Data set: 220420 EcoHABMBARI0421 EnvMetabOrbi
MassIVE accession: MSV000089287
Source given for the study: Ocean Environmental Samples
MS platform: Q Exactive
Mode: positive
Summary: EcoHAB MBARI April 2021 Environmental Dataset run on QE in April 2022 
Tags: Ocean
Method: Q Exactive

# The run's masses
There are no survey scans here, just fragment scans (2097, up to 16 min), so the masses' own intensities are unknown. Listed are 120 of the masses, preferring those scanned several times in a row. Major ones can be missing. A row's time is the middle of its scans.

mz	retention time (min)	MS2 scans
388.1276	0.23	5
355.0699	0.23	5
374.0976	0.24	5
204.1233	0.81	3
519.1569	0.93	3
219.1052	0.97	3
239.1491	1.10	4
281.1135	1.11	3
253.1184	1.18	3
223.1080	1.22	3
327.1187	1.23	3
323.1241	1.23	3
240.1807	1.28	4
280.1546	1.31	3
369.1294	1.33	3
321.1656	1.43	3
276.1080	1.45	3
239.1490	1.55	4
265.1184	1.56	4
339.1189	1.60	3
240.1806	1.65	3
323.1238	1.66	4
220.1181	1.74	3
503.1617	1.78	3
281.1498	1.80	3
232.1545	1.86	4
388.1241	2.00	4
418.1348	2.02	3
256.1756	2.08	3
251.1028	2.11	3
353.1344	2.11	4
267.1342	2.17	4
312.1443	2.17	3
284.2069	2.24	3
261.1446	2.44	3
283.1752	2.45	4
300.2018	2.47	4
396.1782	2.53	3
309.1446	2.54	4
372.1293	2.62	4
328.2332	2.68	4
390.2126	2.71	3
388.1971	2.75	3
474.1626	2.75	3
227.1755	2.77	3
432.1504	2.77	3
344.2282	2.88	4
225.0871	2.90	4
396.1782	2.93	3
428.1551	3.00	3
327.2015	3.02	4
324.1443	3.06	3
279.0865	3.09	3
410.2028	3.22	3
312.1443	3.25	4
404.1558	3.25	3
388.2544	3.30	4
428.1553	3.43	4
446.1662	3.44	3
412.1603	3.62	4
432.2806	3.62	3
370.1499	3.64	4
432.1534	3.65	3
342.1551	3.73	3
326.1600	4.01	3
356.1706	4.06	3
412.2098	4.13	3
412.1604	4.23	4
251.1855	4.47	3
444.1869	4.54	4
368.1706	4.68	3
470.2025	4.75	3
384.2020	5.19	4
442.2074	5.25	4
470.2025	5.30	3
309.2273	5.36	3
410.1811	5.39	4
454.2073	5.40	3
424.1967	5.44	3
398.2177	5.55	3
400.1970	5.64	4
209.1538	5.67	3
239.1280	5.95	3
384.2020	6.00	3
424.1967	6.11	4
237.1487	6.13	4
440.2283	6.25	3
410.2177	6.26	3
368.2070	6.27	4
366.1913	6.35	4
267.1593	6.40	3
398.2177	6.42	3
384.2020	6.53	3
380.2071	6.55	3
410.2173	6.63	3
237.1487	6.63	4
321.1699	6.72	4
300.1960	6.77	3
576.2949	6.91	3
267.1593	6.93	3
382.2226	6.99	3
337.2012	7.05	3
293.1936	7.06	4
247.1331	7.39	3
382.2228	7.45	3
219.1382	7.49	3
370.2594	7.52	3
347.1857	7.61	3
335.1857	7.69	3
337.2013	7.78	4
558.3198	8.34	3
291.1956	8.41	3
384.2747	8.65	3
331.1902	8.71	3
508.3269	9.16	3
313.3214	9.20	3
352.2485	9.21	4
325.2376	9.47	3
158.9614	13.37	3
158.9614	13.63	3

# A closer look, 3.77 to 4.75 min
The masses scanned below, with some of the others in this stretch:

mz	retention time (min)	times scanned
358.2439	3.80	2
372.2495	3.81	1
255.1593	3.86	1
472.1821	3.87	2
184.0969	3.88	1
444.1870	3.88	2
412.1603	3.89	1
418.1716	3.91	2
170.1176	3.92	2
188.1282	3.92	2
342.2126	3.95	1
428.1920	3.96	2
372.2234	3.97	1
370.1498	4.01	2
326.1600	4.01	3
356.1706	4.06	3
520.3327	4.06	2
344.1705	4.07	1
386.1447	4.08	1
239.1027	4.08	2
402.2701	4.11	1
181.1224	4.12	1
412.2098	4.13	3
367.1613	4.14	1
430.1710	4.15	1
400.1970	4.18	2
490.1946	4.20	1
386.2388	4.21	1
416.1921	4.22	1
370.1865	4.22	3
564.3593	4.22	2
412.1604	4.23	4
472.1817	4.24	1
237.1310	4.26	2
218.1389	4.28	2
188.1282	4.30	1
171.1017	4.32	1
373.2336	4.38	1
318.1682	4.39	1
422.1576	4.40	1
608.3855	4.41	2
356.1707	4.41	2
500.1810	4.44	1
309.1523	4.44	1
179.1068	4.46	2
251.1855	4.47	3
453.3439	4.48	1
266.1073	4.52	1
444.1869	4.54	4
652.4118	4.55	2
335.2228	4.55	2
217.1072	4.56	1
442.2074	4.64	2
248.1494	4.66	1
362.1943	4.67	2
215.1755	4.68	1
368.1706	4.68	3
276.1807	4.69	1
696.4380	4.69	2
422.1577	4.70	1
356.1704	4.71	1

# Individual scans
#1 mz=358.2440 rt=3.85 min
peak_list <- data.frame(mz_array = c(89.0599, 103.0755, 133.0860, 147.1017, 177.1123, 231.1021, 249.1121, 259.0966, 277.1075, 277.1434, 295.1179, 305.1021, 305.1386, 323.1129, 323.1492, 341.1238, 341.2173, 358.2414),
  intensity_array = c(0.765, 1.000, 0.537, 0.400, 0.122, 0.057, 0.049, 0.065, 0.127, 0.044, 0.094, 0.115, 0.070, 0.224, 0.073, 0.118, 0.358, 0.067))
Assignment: [M+NH4]+ of C15H32O8; a weak lead is COCCOCCOCCOCCOCCOCCOCCO or something close to it. (p = 0.51).
Peaks:
m/z 89.0599 C4H9O2+
m/z 103.0755 C5H11O2+
m/z 133.0860 C6H13O3+
m/z 147.1017 C7H15O3+
m/z 177.1123 C8H17O4+
m/z 341.2173 C15H33O8+
m/z 358.2414 precursor
Chance of each structure for C15H32O8 [M+NH4]+:
COCCOCCOCCOCCOCCOCCOCCO (0.40)
none of these (0.60)

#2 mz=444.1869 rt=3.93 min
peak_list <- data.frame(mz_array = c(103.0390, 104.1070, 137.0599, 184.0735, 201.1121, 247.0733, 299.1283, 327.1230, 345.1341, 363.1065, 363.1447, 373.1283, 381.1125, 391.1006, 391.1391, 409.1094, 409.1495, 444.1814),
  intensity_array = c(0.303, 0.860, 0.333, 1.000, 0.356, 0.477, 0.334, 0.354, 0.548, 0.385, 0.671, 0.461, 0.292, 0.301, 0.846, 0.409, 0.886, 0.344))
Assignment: Neutral losses: H2O + NH3 to 409.1495. Formula candidates: C20H30NO10+, score 0.56. If C20H30NO10+: peaks explained: 409.1495 C20H25O9+, 391.1391 C20H23O8+, 373.1283 C20H21O7+, 363.1447 C19H23O7+, 345.1341 C19H21O6+, 327.1230 C19H19O5+, 299.1283 C18H19O4+, 201.1121 C10H17O4+, 137.0599 C8H9O2+, 103.0390 C4H7O3+.

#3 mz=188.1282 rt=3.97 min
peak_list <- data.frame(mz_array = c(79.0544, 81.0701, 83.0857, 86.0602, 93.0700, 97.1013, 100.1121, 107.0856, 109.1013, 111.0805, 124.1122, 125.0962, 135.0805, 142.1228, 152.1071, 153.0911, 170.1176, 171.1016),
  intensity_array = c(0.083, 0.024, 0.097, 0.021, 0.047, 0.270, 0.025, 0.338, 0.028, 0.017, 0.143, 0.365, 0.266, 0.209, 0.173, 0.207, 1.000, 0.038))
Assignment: [M+H]+ of C9H17NO3; best candidate, uncertain: 9-amino-9-oxononanoic acid, NC(=O)CCCCCCCC(=O)O. (p = 0.53).
Peaks:
m/z 79.0544 C6H7+
m/z 83.0857 C6H11+
m/z 93.0700 C7H9+
m/z 97.1013 C7H13+
m/z 107.0856 C8H11+
m/z 124.1122 C8H14N+
m/z 125.0962 C8H13O+
m/z 135.0805 C9H11O+
m/z 142.1228 C8H16NO+
m/z 152.1071 C9H14NO+
m/z 153.0911 C9H13O2+
m/z 170.1176 C9H16NO2+
Chance of each structure for C9H17NO3 [M+H]+:
9-amino-9-oxononanoic acid, NC(=O)CCCCCCCC(=O)O (0.53)
8-amino-7-oxononanoic acid, CC(N)C(=O)CCCCCC(=O)O (0.07)
8-amino-2-methyl-8-oxooctanoic acid, CC(CCCCCC(N)=O)C(=O)O (0.05)
none of these (0.35)

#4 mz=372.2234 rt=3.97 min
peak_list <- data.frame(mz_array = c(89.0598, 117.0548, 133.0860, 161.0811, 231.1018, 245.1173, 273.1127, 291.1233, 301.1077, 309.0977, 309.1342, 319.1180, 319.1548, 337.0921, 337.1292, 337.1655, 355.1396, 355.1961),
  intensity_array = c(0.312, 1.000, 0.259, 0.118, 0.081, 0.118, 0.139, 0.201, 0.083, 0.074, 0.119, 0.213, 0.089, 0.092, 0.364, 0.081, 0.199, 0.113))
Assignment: [M+NH4]+ of C15H30O9; a weak lead is COC(=O)COCCOCCOCCOCCOCCOCCO or something close to it. (p = 0.51).
Peaks:
m/z 89.0598 C4H9O2+
m/z 117.0548 C5H9O3+
m/z 133.0860 C6H13O3+
m/z 161.0811 C7H13O4+
m/z 355.1961 C15H31O9+
Chance of each structure for C15H30O9 [M+NH4]+:
COC(=O)COCCOCCOCCOCCOCCOCCO (0.17)
O=C(O)CCOCCOCCOCCOCCOCCOCCO (0.04)
none of these (0.79)

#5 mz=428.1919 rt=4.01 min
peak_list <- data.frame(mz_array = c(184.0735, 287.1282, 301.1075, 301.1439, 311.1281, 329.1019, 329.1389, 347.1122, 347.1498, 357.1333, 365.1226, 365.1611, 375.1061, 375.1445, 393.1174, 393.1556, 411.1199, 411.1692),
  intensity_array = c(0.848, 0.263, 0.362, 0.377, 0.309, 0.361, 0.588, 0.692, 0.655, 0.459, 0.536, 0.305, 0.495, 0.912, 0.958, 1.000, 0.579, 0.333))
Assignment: Neutral losses: H2O + NH3 to 393.1556.

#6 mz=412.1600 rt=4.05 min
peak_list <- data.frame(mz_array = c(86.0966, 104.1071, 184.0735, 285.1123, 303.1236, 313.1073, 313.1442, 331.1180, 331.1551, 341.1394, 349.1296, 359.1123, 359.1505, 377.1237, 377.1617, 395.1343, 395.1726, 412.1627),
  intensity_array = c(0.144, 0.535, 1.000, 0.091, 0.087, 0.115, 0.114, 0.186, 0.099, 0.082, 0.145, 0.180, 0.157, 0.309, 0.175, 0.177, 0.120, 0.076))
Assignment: Neutral losses: NH3 to 395.1343, H2O + NH3 to 377.1237. Formula candidates: C19H26NO9+, score 0.53. If C19H26NO9+: fragments: 395.1343 C19H23O9+, 377.1237 C19H21O8+, 359.1123 C19H19O7+, 349.1296 C18H21O7+, 331.1180 C18H19O6+, 313.1073 C18H17O5+, 303.1236 C17H19O5+, 285.1123 C17H17O4+, 104.1071 C5H14NO+, 86.0966 C5H12N+.

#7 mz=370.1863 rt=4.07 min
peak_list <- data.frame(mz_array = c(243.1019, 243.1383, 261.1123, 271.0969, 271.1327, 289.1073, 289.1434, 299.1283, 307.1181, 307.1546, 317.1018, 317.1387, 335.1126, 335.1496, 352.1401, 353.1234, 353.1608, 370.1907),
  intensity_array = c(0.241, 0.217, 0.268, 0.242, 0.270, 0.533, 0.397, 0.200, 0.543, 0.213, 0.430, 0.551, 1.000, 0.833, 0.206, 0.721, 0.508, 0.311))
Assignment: C18H28NO7+; most likely C18H24O7 as [M+NH4]+. No structure assigned. (p = 0.98).
Peaks:
m/z 243.1019 C15H15O3+
m/z 243.1383 C16H19O2+
m/z 261.1123 C15H17O4+
m/z 271.0969 C16H15O4+
m/z 271.1327 C17H19O3+
m/z 289.1073 C16H17O5+
m/z 289.1434 C17H21O4+
m/z 299.1283 C18H19O4+
m/z 307.1181 C16H19O6+
m/z 307.1546 C17H23O5+
m/z 317.1387 C18H21O5+
m/z 335.1496 C18H23O6+
m/z 353.1608 C18H25O7+
m/z 370.1907 precursor

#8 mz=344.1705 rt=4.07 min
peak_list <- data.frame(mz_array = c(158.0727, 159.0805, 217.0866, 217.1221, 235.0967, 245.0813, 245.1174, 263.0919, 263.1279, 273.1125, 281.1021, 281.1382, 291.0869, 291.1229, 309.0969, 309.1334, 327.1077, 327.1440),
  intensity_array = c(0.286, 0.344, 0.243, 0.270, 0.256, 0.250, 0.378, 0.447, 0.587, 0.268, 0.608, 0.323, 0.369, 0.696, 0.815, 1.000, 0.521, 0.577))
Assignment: Ion formula C16H26NO7+; adduct and structure open. (p = 1.00).
Peaks:
m/z 158.0727 C11H10O+•
m/z 159.0805 C11H11O+
m/z 217.0866 C13H13O3+
m/z 217.1221 C14H17O2+
m/z 235.0967 C13H15O4+
m/z 245.0813 C14H13O4+
m/z 245.1174 C15H17O3+
m/z 263.0919 C14H15O5+
m/z 263.1279 C15H19O4+
m/z 273.1125 C16H17O4+
m/z 281.1021 C14H17O6+
m/z 281.1382 C15H21O5+
m/z 291.1229 C16H19O5+
m/z 309.1334 C16H21O6+
m/z 327.1440 C16H23O7+

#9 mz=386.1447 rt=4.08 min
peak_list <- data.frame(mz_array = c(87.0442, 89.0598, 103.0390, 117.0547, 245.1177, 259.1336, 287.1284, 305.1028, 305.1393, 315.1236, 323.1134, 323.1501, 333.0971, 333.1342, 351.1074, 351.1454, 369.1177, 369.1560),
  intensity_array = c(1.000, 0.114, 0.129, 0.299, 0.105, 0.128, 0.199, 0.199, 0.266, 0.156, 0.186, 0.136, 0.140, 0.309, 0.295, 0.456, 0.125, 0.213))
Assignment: C17H24NO9+; most likely C17H20O9 as [M+NH4]+. No structure assigned. (p = 0.89).
Peaks:
m/z 87.0442 C4H7O2+
m/z 89.0598 C4H9O2+
m/z 103.0390 C4H7O3+
m/z 117.0547 C5H9O3+
m/z 245.1177 C15H17O3+
m/z 259.1336 C16H19O3+
m/z 305.1028 C16H17O6+
m/z 323.1134 C16H19O7+
m/z 333.0971 C17H17O7+
m/z 351.1074 C17H19O8+
m/z 369.1177 C17H21O9+

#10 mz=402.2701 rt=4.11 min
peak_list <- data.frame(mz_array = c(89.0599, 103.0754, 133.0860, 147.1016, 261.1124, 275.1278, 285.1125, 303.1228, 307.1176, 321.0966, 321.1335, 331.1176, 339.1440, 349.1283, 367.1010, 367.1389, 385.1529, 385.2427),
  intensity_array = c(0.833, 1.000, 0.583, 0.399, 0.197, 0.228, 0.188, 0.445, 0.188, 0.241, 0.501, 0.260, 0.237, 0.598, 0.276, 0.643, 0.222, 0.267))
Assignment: [M+NH4]+ of C17H36O9; a weak lead is COCCOCCOCCOCCOCCOCCOCCOCCO or something close to it. Some main peaks are unassigned, so the spectrum may be mixed.

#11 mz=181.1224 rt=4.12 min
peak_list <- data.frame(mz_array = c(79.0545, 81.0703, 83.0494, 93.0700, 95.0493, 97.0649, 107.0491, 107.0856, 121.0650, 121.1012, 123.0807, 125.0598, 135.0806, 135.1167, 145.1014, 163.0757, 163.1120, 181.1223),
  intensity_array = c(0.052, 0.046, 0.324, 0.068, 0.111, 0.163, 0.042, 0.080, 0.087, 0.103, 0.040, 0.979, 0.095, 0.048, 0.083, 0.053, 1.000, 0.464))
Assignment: C11H17O2+; most likely C11H16O2 as [M+H]+. No structure assigned. (p = 0.94).
Peaks:
m/z 79.0545 C6H7+
m/z 81.0703 C6H9+
m/z 83.0494 C5H7O+
m/z 93.0700 C7H9+
m/z 95.0493 C6H7O+
m/z 97.0649 C6H9O+
m/z 107.0491 C7H7O+
m/z 107.0856 C8H11+
m/z 121.0650 C8H9O+
m/z 121.1012 C9H13+
m/z 125.0598 C7H9O2+
m/z 135.0806 C9H11O+
m/z 135.1167 C10H15+
m/z 145.1014 C11H13+
m/z 163.1120 C11H15O+
m/z 181.1223 precursor
Chance of each structure for C11H16O2 [M+H]+:
3-methyl-1-(7-oxabicyclo[2.2.1]heptan-2-yl)but-2-en-1-one, CC(C)=CC(=O)C1CC2CCC1O2 (0.10)
2,2-dimethyl-5,6,7,8-tetrahydro-3H-chromen-4-one, CC1(C)CC(=O)C2=C(CCCC2)O1 (0.06)
CC(C)=CC(=O)CC1CCCC1=O (in silico) (0.03)
none of these (0.81)

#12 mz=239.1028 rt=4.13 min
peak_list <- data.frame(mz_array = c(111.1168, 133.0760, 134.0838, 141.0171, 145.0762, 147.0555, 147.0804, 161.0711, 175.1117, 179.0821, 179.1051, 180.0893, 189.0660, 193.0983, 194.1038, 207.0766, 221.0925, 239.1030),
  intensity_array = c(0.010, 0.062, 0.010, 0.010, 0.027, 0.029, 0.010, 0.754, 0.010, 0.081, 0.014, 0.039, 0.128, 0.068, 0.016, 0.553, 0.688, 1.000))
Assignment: C11H15N2O4+; most likely C11H14N2O4 as [M+H]+. No structure assigned. (p = 0.99).
Peaks:
m/z 133.0760 C8H9N2+
m/z 161.0711 C9H9N2O+
m/z 179.0821 C9H11N2O2+
m/z 189.0660 C10H9N2O2+
m/z 193.0983 C10H13N2O2+
m/z 207.0766 C10H11N2O3+
m/z 221.0925 C11H13N2O3+
m/z 239.1030 precursor
Chance of each structure for C11H14N2O4 [M+H]+:
3-[5-(3-methoxy-3-oxopropyl)pyrazin-2-yl]propanoic acid, COC(=O)CCc1cnc(CCC(=O)O)cn1 (0.18)
none of these (0.82)

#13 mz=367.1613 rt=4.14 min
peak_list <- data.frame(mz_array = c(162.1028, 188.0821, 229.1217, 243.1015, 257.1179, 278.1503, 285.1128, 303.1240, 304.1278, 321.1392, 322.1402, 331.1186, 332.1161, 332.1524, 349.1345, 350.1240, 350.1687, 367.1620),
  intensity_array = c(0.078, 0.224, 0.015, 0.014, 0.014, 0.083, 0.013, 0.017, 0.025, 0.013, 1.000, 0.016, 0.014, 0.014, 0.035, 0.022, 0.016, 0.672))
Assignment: Ion formula probably C16H23N4O6+. (p = 0.76).
Peaks:
m/z 162.1028 C9H12N3+
m/z 188.0821 C10H10N3O+
m/z 278.1503 C14H20N3O3+
m/z 322.1402 C15H20N3O5+
m/z 367.1620 precursor

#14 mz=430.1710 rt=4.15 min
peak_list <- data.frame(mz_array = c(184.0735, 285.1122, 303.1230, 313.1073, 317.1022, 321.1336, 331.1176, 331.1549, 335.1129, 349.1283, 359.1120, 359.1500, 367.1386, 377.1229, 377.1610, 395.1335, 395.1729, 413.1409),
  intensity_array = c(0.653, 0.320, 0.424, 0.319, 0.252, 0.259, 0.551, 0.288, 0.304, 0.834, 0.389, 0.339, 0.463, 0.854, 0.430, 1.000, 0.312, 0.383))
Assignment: Neutral losses: H2O + NH3 to 395.1335. Formula candidates: C19H28NO10+, score 0.82. If C19H28NO10+: peaks explained: 395.1335 C19H23O9+, 377.1229 C19H21O8+, 367.1386 C18H23O8+, 359.1120 C19H19O7+, 349.1283 C18H21O7+, 335.1129 C17H19O7+, 331.1176 C18H19O6+, 321.1336 C17H21O6+, 317.1022 C17H17O6+, 313.1073 C18H17O5+, 303.1230 C17H19O5+, 285.1122 C17H17O4+.

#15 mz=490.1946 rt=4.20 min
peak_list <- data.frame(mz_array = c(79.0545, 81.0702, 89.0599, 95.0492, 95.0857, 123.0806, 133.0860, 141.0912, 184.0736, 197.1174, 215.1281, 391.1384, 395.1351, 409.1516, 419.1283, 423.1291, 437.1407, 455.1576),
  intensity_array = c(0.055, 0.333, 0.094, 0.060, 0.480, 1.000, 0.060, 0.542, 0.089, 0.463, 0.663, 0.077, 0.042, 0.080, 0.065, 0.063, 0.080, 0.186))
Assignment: Neutral losses: H2O + NH3 to 455.1576. Fragments with one fitting formula: 141.0912 C8H13O2+, 133.0860 C6H13O3+, 123.0806 C8H11O+, 95.0857 C7H11+, 95.0492 C6H7O+, 89.0599 C4H9O2+, 81.0702 C6H9+, 79.0545 C6H7+.

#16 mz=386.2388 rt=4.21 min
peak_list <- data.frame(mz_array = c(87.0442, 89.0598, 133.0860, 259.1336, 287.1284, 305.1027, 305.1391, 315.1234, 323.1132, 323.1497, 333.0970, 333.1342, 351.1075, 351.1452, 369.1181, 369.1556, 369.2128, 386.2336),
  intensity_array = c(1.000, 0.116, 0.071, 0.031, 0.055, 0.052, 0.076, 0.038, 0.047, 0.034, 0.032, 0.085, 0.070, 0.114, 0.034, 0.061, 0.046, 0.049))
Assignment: C16H36NO9+; most likely C16H32O9 as [M+NH4]+. No structure assigned. (p = 0.88).
Peaks:
m/z 87.0442 C4H7O2+
m/z 89.0598 C4H9O2+
m/z 133.0860 C6H13O3+
m/z 369.2128 C16H33O9+

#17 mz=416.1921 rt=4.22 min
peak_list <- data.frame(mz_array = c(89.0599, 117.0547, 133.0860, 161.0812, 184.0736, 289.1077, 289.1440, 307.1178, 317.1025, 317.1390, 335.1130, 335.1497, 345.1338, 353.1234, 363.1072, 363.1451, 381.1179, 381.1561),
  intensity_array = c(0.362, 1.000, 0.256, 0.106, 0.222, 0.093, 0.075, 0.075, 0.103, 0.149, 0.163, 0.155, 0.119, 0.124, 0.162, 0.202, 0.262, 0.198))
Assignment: C19H30NO9+; most likely C19H26O9 as [M+NH4]+. No structure assigned. This scan alone may not settle the call. (p = 0.92).
Peaks:
m/z 89.0599 C4H9O2+
m/z 117.0547 C5H9O3+
m/z 133.0860 C6H13O3+
m/z 161.0812 C7H13O4+
m/z 289.1077 C16H17O5+
m/z 289.1440 C17H21O4+
m/z 307.1178 C16H19O6+
m/z 317.1025 C17H17O6+
m/z 317.1390 C18H21O5+
m/z 335.1130 C17H19O7+
m/z 335.1497 C18H23O6+
m/z 345.1338 C19H21O6+
m/z 353.1234 C17H21O8+
m/z 363.1451 C19H23O7+

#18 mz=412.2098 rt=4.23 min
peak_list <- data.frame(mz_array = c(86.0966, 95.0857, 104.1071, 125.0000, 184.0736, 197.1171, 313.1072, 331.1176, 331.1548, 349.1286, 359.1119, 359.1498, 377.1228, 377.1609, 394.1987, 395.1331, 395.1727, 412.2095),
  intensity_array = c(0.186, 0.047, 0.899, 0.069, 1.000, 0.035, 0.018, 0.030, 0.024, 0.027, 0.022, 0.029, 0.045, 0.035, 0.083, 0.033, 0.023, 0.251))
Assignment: A weak lead: LPC 9:1;O, C17H34NO8P, [M+H]+. (p = 0.84).
Peaks:
m/z 86.0966 C5H12N+
m/z 95.0857 C7H11+
m/z 104.1071 C5H14NO+
m/z 125.0000 C2H6O4P+
m/z 184.0736 C5H15NO4P+
m/z 394.1987 C17H33NO7P+
m/z 412.2095 precursor

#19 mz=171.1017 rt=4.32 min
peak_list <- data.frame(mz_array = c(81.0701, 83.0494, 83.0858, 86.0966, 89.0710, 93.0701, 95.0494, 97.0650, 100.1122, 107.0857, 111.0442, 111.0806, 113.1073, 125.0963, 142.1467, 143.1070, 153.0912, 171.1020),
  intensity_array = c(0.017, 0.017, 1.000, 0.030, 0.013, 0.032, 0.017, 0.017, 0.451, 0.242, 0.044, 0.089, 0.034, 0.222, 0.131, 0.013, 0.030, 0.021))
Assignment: C9H15O3+; most likely C9H14O3 as [M+H]+. No structure assigned. (p = 0.90). Class: Lactones.
Peaks:
m/z 83.0858 C6H11+
m/z 107.0857 C8H11+
m/z 111.0442 C6H7O2+
m/z 111.0806 C7H11O+
m/z 125.0963 C8H13O+
m/z 171.1020 precursor

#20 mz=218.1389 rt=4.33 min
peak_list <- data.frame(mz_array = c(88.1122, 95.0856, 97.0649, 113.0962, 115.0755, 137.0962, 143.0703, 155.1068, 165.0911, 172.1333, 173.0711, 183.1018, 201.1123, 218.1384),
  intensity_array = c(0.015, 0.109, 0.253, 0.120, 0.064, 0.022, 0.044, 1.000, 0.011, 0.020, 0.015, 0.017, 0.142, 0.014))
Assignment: Ion formula C10H20NO4+; adduct and structure open. (p = 1.00).
Peaks:
m/z 95.0856 C7H11+
m/z 97.0649 C6H9O+
m/z 113.0962 C7H13O+
m/z 115.0755 C6H11O2+
m/z 143.0703 C7H11O3+
m/z 155.1068 C9H15O2+
m/z 201.1123 C10H17O4+
m/z 218.1384 precursor

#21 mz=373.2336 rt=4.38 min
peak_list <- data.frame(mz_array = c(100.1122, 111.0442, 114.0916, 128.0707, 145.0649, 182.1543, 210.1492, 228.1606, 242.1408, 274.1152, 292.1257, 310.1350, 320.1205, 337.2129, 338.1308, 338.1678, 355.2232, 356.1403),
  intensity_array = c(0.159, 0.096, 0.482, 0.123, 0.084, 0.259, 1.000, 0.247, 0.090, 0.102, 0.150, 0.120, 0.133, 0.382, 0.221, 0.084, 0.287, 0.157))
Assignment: [M+H]+ of C18H32N2O6; a weak lead is O=C(O)CCCCC(=O)NCCCCCCNC(=O)CCCCC(=O)O or something close to it. (p = 0.50).
Peaks:
m/z 100.1122 C6H14N+
m/z 111.0442 C6H7O2+
m/z 114.0916 C6H12NO+
m/z 128.0707 C6H10NO2+
m/z 145.0649 C10H9O+
m/z 182.1543 C11H20NO+
m/z 210.1492 C12H20NO2+
m/z 228.1606 C12H22NO3+
m/z 337.2129 C18H29N2O4+
m/z 355.2232 C18H31N2O5+
Chance of each structure for C18H32N2O6 [M+H]+:
O=C(O)CCCCC(=O)NCCCCCCNC(=O)CCCCC(=O)O (0.24)
none of these (0.76)

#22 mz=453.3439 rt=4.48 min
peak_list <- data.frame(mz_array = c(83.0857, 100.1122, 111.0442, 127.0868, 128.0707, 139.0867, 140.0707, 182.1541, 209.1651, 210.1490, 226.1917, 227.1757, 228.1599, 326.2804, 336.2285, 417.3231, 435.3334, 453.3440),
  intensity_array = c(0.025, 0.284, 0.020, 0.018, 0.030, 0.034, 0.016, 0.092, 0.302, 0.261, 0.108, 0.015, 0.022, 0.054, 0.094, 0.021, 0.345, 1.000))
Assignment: Ion formula C24H45N4O4+; adduct and structure open. (p = 1.00).
Peaks:
m/z 83.0857 C6H11+
m/z 100.1122 C6H14N+
m/z 111.0442 C6H7O2+
m/z 127.0868 C6H11N2O+
m/z 128.0707 C6H10NO2+
m/z 139.0867 C7H11N2O+
m/z 140.0707 C7H10NO2+
m/z 182.1541 C11H20NO+
m/z 209.1651 C12H21N2O+
m/z 210.1490 C12H20NO2+
m/z 226.1917 C12H24N3O+
m/z 227.1757 C12H23N2O2+
m/z 228.1599 C12H22NO3+
m/z 326.2804 C18H36N3O2+
m/z 336.2285 C18H30N3O3+
m/z 417.3231 C24H41N4O2+
m/z 435.3334 C24H43N4O3+
m/z 453.3440 precursor

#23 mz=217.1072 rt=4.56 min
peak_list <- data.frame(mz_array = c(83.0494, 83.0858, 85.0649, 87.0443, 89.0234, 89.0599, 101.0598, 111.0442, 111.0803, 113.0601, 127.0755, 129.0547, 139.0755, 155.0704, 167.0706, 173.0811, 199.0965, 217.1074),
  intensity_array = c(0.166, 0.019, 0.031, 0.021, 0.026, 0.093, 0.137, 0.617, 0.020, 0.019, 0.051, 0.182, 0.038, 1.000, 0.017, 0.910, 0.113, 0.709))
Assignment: Ion formula C10H17O5+; adduct and structure open. (p = 0.99).
Peaks:
m/z 83.0494 C5H7O+
m/z 89.0599 C4H9O2+
m/z 101.0598 C5H9O2+
m/z 111.0442 C6H7O2+
m/z 127.0755 C7H11O2+
m/z 129.0547 C6H9O3+
m/z 155.0704 C8H11O3+
m/z 173.0811 C8H13O4+
m/z 199.0965 C10H15O4+
m/z 217.1074 precursor

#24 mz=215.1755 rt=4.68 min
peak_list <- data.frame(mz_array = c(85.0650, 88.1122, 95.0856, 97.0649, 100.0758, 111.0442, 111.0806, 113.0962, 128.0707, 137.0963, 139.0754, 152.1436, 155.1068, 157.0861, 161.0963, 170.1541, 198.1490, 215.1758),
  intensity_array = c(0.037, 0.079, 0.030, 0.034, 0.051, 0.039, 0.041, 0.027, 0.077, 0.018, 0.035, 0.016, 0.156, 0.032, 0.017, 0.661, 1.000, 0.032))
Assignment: [M+H]+ of C11H22N2O2; best candidate, uncertain: N'-pentylhexanediamide, CCCCCNC(=O)CCCCC(N)=O. (p = 0.53). Class: Fatty Acyls.
Peaks:
m/z 88.1122 C5H14N+
m/z 100.0758 C5H10NO+
m/z 111.0806 C7H11O+
m/z 128.0707 C6H10NO2+
m/z 155.1068 C9H15O2+
m/z 170.1541 C10H20NO+
m/z 198.1490 C11H20NO2+
m/z 215.1758 precursor
Chance of each structure for C11H22N2O2 [M+H]+:
N'-pentylhexanediamide, CCCCCNC(=O)CCCCC(N)=O (0.53)
N'-(3-methylbutyl)hexanediamide, CC(C)CCNC(=O)CCCCC(N)=O (0.09)
none of these (0.38)

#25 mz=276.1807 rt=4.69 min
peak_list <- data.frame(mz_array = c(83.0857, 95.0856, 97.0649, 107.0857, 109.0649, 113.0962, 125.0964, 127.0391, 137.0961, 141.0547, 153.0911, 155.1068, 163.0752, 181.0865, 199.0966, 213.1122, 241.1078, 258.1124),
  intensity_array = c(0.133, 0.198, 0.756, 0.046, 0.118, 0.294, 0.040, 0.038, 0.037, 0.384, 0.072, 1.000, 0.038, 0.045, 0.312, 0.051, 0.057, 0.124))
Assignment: C13H26NO5+; most likely C13H22O5 as [M+NH4]+. No structure assigned. (p = 0.93).
Peaks:
m/z 83.0857 C6H11+
m/z 95.0856 C7H11+
m/z 97.0649 C6H9O+
m/z 107.0857 C8H11+
m/z 109.0649 C7H9O+
m/z 113.0962 C7H13O+
m/z 141.0547 C7H9O3+
m/z 155.1068 C9H15O2+
m/z 181.0865 C10H13O3+
m/z 199.0966 C10H15O4+
m/z 213.1122 C11H17O4+

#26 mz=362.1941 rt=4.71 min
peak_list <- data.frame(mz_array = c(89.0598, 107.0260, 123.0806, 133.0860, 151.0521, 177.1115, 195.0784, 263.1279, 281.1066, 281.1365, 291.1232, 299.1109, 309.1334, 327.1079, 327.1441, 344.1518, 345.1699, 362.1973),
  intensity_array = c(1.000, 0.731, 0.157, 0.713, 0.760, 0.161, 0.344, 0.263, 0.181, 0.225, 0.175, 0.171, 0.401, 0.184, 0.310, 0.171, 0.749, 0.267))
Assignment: Ion formula C14H33ClNO7+; adduct and structure open. (p = 0.91).
Peaks:
m/z 89.0598 C4H9O2+
m/z 107.0260 C4H8ClO+
m/z 123.0806 C8H11O+
m/z 133.0860 C6H13O3+
m/z 151.0521 C6H12ClO2+
m/z 177.1115 C8H17O4+
m/z 195.0784 C8H16ClO3+
m/z 362.1973 precursor

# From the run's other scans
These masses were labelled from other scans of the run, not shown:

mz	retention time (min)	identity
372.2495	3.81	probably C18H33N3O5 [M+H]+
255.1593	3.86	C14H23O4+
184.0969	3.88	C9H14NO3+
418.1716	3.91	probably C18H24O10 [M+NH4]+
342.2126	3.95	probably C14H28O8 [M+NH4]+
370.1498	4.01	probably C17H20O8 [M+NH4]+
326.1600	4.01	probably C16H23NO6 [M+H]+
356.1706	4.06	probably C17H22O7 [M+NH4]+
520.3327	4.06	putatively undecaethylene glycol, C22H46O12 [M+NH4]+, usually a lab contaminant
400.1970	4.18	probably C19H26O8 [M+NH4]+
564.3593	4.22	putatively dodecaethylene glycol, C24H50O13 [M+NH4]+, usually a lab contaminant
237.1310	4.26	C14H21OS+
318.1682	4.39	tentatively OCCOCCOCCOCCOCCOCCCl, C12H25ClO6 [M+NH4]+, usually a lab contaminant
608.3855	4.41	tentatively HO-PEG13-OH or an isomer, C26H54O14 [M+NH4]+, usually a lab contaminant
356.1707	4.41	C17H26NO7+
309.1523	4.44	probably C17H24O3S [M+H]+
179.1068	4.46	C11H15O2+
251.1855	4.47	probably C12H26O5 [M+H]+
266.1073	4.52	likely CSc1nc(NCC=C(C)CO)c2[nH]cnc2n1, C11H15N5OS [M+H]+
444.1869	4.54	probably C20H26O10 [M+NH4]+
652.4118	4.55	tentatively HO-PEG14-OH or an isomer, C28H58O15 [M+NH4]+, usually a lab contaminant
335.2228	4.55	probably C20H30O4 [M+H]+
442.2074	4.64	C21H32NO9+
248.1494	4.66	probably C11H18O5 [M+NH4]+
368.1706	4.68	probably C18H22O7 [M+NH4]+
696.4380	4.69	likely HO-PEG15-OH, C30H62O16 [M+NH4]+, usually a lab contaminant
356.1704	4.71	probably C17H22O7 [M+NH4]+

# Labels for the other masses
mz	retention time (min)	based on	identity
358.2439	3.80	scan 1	tentatively COCCOCCOCCOCCOCCOCCOCCO or an isomer, C15H32O8 [M+NH4]+, usually a lab contaminant
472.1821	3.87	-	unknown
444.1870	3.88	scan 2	unknown
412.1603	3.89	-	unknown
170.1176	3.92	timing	probably [M+H-H2O]+ of the molecule that gives 188.1282 (tentatively 9-amino-9-oxononanoic acid)
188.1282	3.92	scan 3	tentatively 9-amino-9-oxononanoic acid, C9H17NO3 [M+H]+
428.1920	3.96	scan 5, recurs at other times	unknown (perhaps background, or a peak's tail)
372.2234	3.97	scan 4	tentatively COC(=O)COCCOCCOCCOCCOCCOCCO or an isomer, C15H30O9 [M+NH4]+, usually a lab contaminant
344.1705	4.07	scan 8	C16H26NO7+
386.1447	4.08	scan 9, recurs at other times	probably C17H20O9 [M+NH4]+ (perhaps background, or a peak's tail)
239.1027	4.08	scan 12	probably C11H14N2O4 [M+H]+
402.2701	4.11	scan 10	tentatively COCCOCCOCCOCCOCCOCCOCCOCCO or an isomer, C17H36O9 [M+NH4]+ (the spectrum may be mixed), usually a lab contaminant
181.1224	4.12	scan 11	probably C11H16O2 [M+H]+
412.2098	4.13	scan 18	tentatively LPC 9:1;O, C17H34NO8P [M+H]+
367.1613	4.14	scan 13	tentatively C16H23N4O6+
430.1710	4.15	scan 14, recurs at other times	unknown (perhaps background, or a peak's tail)
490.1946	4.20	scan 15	unknown
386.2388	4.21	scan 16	probably C16H32O9 [M+NH4]+
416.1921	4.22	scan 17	probably C19H26O9 [M+NH4]+
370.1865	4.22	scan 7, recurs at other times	probably C18H24O7 [M+NH4]+ (perhaps background, or a peak's tail)
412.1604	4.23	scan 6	unknown
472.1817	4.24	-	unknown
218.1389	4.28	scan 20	C10H20NO4+
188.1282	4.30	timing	probably [M+NH4]+ of the molecule that gives 171.1017 (C9H14O3)
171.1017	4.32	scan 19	probably C9H14O3 [M+H]+
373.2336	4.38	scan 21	tentatively O=C(O)CCCCC(=O)NCCCCCCNC(=O)CCCCC(=O)O or an isomer, C18H32N2O6 [M+H]+, usually a lab contaminant
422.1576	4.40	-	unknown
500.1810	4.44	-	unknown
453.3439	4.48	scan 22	C24H45N4O4+
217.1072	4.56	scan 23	C10H17O5+
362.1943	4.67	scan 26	C14H33ClNO7+
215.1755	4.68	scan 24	tentatively N'-pentylhexanediamide, C11H22N2O2 [M+H]+
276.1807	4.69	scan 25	probably C13H22O5 [M+NH4]+
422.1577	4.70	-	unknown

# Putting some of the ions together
- At 3.92 min, 2 masses probably come from one molecule, tentatively 9-amino-9-oxononanoic acid (C9H17NO3): 188.1282 [M+H]+ and 170.1176 [M+H-H2O]+.
- At 4.32 min, 2 masses probably come from one molecule, C9H14O3: 171.1017 [M+H]+ and 188.1282 [M+NH4]+.